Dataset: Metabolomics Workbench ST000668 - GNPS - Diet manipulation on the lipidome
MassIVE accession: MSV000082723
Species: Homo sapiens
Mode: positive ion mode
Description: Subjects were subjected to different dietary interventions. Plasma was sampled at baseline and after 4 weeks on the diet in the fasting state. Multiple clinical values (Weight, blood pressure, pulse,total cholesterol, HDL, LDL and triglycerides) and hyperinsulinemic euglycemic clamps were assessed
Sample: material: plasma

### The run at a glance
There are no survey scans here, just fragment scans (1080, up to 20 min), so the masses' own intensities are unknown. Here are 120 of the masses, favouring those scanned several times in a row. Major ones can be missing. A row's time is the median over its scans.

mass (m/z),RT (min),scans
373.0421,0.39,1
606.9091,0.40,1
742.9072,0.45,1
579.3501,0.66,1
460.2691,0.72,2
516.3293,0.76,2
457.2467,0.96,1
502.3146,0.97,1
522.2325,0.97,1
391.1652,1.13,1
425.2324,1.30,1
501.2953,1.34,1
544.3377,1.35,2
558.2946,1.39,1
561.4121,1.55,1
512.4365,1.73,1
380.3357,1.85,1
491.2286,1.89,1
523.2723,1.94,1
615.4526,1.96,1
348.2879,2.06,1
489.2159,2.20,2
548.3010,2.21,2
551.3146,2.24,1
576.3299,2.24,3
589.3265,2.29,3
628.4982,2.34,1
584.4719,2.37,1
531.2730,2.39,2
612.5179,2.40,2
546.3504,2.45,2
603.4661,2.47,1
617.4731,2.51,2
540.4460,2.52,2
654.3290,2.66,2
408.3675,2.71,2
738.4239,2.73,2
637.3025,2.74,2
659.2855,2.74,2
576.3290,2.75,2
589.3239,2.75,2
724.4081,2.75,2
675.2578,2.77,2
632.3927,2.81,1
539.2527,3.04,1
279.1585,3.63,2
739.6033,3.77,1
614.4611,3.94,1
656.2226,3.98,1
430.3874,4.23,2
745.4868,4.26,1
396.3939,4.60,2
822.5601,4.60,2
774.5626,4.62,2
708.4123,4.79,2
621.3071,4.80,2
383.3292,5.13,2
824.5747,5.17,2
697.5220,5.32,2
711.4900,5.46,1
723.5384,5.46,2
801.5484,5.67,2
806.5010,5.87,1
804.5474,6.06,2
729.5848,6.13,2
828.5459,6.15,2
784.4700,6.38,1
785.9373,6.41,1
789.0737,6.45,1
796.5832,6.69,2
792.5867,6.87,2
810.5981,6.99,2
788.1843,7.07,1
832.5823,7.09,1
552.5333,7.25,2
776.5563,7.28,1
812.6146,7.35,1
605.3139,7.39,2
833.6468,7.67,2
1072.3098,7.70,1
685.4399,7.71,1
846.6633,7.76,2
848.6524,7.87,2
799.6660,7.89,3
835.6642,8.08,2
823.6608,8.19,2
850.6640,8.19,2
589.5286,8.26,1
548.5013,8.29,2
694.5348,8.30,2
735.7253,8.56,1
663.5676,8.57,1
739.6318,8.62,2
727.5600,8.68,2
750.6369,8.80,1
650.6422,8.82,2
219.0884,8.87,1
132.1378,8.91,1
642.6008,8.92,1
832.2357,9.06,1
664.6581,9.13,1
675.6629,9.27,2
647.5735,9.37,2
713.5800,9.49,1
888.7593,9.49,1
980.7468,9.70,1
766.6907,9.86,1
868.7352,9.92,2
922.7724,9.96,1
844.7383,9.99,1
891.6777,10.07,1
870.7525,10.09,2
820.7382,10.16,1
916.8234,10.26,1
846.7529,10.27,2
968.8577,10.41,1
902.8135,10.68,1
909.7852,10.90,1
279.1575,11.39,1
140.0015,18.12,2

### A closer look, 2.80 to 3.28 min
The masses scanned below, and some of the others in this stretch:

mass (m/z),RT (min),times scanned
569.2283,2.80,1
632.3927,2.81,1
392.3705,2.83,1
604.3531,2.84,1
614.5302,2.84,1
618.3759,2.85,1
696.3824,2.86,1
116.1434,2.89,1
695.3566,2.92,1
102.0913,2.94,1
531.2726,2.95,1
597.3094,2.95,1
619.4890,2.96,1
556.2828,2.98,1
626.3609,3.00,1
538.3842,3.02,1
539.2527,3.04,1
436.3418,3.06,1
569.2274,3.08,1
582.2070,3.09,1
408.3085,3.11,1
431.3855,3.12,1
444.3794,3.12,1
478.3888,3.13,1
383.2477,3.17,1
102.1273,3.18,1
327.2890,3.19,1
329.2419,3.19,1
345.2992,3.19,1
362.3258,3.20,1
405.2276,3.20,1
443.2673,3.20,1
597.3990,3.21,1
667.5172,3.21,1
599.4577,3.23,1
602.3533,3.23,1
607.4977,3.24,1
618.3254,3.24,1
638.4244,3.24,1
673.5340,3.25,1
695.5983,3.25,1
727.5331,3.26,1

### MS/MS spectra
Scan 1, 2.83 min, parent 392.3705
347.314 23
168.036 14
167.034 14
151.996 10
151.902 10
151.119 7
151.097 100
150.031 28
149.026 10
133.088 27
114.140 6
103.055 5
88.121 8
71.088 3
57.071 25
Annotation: Ion formula probably C22H50NO4+. The call may need more than this one scan. Estimated probability 0.59.
Assigned peaks: 57.071 C4H9+; 151.097 C6H15O4+; 347.314 C20H43O4+
Ranked candidates for C22H46O4 [M+NH4]+: 2-[2-(2-hexadecoxyethoxy)ethoxy]ethanol, CCCCCCCCCCCCCCCCOCCOCCOCCO 28%; other 72%

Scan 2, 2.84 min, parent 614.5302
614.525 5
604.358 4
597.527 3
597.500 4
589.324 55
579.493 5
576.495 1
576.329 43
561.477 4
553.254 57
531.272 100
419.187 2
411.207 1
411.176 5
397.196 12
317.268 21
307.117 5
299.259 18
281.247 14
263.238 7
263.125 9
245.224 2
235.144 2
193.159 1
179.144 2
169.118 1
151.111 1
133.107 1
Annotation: Ion formula probably C36H72NO6+. Much of the strong signal is not assigned to this ion.

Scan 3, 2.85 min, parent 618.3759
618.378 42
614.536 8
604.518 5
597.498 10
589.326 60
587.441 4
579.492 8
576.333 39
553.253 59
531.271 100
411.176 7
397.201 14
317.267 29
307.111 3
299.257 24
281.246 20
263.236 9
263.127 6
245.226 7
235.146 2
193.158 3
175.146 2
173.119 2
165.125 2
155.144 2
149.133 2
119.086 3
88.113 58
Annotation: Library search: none. Formula: undetermined. Precursor loses C3H6 to 576.333. By mass alone: 88.113 C5H14N+.

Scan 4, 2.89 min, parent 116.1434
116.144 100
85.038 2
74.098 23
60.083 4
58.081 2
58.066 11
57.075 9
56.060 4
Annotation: Ion formula probably C7H18N+. The call may need more than this one scan.

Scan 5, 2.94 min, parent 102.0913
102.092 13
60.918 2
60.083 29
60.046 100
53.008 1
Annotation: Ion formula probably C5H12NO+. Much of the strong signal is not assigned to this ion.

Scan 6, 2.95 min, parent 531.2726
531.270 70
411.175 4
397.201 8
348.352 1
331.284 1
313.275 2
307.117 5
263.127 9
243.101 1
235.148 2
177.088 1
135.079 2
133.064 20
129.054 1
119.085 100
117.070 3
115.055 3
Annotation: Ion formula probably C33H39O6+. This ion alone may not settle the call. Estimated probability 0.74.
Assigned peaks: 119.085 C9H11+; 133.064 C9H9O+; 263.127 C15H19O4+; 307.117 C16H19O6+; 397.201 C24H29O5+; 531.270 C33H39O6+ (precursor)

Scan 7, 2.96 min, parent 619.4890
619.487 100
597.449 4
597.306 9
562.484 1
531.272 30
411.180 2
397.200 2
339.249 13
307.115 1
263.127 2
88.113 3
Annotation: Ion formula probably C36H68NaO6+. This ion alone may not settle the call.

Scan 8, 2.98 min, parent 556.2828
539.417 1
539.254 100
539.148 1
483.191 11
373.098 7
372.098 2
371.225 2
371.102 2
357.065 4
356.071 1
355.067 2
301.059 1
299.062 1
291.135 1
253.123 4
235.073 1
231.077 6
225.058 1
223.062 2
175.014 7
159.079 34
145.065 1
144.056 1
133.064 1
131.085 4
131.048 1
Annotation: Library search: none. Formula candidates: C30H42N3O5S+ 0.20; C30H39FN3O6+ 0.15. Precursor loses NH3 to 539.254.

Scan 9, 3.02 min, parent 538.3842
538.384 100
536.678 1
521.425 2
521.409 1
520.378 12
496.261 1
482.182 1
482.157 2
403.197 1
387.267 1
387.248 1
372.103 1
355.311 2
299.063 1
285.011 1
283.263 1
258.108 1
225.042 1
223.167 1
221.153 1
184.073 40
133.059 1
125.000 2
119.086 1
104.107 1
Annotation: [M+H]+ of LPC 19:0, C27H56NO7P (rule-based lipid annotation).
Assigned peaks: 125.000 C2H6O4P+; 184.073 C5H15NO4P+; 520.378 C27H55NO6P+; 538.384 C27H57NO7P+ (precursor)

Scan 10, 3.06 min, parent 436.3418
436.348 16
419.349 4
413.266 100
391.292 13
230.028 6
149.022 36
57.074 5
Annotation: Ion formula C26H46NO4+; adduct and structure open. This scan alone may not settle the call. Much of the strong signal is not assigned to this ion.

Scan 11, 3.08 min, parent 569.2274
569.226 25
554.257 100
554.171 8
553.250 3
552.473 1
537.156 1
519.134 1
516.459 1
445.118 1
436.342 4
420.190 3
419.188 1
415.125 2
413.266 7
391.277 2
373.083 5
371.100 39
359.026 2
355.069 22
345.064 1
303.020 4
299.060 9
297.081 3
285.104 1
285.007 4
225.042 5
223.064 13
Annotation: Ion formula probably C33H38KO6+. This ion alone may not settle the call. Much of the strong signal is not assigned to this ion.

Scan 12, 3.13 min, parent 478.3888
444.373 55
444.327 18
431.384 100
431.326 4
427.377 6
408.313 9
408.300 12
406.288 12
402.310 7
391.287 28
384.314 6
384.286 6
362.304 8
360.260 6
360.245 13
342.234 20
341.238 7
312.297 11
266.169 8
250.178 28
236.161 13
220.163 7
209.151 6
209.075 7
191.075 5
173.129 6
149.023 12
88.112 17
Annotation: Ion formula probably C29H52NO4+. This scan alone may not settle the call. Much of the strong signal is not assigned to this ion.

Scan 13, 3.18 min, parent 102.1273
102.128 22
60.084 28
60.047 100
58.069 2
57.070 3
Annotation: Ion formula probably C6H16N+. Much of the strong signal is not assigned to this ion.

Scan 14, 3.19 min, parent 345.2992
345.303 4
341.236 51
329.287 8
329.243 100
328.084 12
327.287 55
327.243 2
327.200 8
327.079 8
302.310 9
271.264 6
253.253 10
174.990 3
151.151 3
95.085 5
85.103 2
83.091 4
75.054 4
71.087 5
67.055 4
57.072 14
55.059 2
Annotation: Ion formula C20H41O4+; adduct and structure open. Much of the strong signal is not assigned to this ion.

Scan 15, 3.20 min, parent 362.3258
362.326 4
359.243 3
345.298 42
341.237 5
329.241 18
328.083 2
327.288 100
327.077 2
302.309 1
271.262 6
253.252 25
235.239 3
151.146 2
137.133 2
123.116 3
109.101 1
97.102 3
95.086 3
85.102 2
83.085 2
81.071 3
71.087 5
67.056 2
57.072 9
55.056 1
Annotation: Probably MG 17:0, C20H40O4, as [M+NH4]+. Estimated probability 0.82.
Assigned peaks: 253.252 C17H33O+; 271.262 C17H35O2+; 327.288 C20H39O3+; 345.298 C20H41O4+; 362.326 C20H44NO4+ (precursor)

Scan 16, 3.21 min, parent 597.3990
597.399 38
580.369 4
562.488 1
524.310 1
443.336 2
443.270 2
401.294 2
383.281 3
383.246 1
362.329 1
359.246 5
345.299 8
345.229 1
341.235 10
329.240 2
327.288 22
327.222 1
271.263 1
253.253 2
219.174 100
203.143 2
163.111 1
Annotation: Tentatively Cn1c(=O)n(Cc2cc(C(C)(C)C)c(O)c(C(C)(C)C)c2)c(=O)n(Cc2cc(C(C)(C)C)c(O)c(C(C)(C)C)c2)c1=O (C34H49N3O5, [M+NH4]+). Estimated probability 0.64. Class: Benzene and substituted derivatives.
Assigned peaks: 219.174 C15H23O+; 327.288 C20H39O3+; 341.235 C20H29N4O+; 597.399 C34H53N4O5+ (precursor)
Ranked candidates for C34H49N3O5 [M+NH4]+: Cn1c(=O)n(Cc2cc(C(C)(C)C)c(O)c(C(C)(C)C)c2)c(=O)n(Cc2cc(C(C)(C)C)c(O)c(C(C)(C)C)c2)c1=O 64%; other 36%

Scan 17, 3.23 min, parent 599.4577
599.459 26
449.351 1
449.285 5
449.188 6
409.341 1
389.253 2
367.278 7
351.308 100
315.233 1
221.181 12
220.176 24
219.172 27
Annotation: Ion formula probably C36H64NaO5+. This ion alone may not settle the call.

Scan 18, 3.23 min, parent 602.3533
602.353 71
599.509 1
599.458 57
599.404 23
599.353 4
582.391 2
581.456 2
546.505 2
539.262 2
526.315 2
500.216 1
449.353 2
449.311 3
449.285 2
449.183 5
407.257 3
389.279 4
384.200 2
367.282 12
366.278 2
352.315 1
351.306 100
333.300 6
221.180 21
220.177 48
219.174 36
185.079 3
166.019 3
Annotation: Comes out with scan 16, and the two masses fit one molecule, C34H49N3O5, as [M+NH4]+ there and [M+Na]+ here. [M+Na]+ of C34H49N3O5, probably Cn1c(=O)n(Cc2cc(C(C)(C)C)c(O)c(C(C)(C)C)c2)c(=O)n(Cc2cc(C(C)(C)C)c(O)c(C(C)(C)C)c2)c1=O. This scan alone may not settle the call. Estimated probability 0.72.
Assigned peaks: 219.174 C15H23O+; 220.177 C11H23N3Na+; 333.300 C19H41O4+; 351.306 C26H39+; 602.353 C34H49N3NaO5+ (precursor)
Ranked candidates for C34H49N3O5 [M+Na]+: Cn1c(=O)n(Cc2cc(C(C)(C)C)c(O)c(C(C)(C)C)c2)c(=O)n(Cc2cc(C(C)(C)C)c(O)c(C(C)(C)C)c2)c1=O 72%; other 28%

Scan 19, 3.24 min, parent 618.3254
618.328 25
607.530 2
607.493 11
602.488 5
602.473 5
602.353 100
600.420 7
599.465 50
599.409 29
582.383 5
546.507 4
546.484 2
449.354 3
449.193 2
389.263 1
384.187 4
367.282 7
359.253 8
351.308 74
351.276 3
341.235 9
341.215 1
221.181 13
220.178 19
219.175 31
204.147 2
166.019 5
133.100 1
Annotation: Comes out with scan 18, and together they fit one molecule, C34H49N3O5, as [M+Na]+ there and [M+K]+ here. That would make the ion C34H49KN3O5+.

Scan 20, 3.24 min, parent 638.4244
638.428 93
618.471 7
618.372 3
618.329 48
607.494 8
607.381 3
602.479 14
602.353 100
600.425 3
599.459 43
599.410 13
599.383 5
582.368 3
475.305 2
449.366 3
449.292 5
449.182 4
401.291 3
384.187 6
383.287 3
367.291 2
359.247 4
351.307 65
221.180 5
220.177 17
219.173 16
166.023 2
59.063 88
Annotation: Ion formula probably C36H56N5O5+. This ion alone may not settle the call. Much of the strong signal is not assigned to this ion.

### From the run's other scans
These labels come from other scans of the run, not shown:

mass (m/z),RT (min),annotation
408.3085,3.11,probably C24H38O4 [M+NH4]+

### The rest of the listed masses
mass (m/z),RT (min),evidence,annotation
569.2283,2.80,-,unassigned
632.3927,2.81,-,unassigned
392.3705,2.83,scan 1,tentatively C22H50NO4+
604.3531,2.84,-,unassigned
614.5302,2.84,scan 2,tentatively C36H72NO6+ (the spectrum may be mixed)
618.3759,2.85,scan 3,unassigned
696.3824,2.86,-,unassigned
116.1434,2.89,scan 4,tentatively C7H18N+
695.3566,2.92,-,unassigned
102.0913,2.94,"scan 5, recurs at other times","tentatively C5H12NO+ (the spectrum may be mixed) (perhaps background, or a peak's tail)"
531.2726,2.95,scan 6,tentatively C33H39O6+
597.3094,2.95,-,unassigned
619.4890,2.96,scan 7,tentatively C36H68NaO6+
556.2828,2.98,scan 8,unassigned
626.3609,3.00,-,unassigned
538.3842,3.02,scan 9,"LPC 19:0, C27H56NO7P [M+H]+"
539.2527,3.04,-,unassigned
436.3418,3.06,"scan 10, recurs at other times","probably C26H46NO4+ (the spectrum may be mixed) (perhaps background, or a peak's tail)"
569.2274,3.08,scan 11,tentatively C33H38KO6+ (the spectrum may be mixed)
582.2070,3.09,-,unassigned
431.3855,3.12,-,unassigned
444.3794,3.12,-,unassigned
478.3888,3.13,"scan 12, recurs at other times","tentatively C29H52NO4+ (the spectrum may be mixed) (perhaps background, or a peak's tail)"
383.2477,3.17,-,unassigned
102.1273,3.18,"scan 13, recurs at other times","tentatively C6H16N+ (the spectrum may be mixed) (perhaps background, or a peak's tail)"
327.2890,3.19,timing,probably [M+H-H2O]+ of the molecule that gives 362.3258 (likely MG 17:0)
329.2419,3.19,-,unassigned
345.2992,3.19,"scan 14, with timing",probably [M+H]+ of the molecule that gives 362.3258 (likely MG 17:0)
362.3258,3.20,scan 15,"likely MG 17:0, C20H40O4 [M+NH4]+"
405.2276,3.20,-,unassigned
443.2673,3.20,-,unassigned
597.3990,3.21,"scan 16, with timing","probably [M+NH4]+ of the molecule that gives 602.3533 (C34H49N3O5), usually a lab contaminant"
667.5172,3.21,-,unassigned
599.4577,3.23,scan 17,tentatively C36H64NaO5+
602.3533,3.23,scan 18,"likely Cn1c(=O)n(Cc2cc(C(C)(C)C)c(O)c(C(C)(C)C)c2)c(=O)n(Cc2cc(C(C)(C)C)c(O)c(C(C)(C)C)c2)c1=O, C34H49N3O5 [M+Na]+, usually a lab contaminant"
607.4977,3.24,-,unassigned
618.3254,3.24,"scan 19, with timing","probably [M+K]+ of the molecule that gives 602.3533 (C34H49N3O5), usually a lab contaminant"
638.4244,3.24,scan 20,tentatively C36H56N5O5+ (the spectrum may be mixed)
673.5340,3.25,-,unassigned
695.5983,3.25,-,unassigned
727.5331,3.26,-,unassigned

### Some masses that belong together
- At 3.20 min, 3 masses probably come from one molecule, likely MG 17:0 (C20H40O4): 362.3258 [M+NH4]+, 345.2992 [M+H]+ and 327.2890 [M+H-H2O]+.
- At 3.23 min, 3 masses probably come from one molecule, likely Cn1c(=O)n(Cc2cc(C(C)(C)C)c(O)c(C(C)(C)C)c2)c(=O)n(Cc2cc(C(C)(C)C)c(O)c(C(C)(C)C)c2)c1=O (C34H49N3O5), usually a lab contaminant: 602.3533 [M+Na]+, 597.3990 [M+NH4]+ and 618.3254 [M+K]+.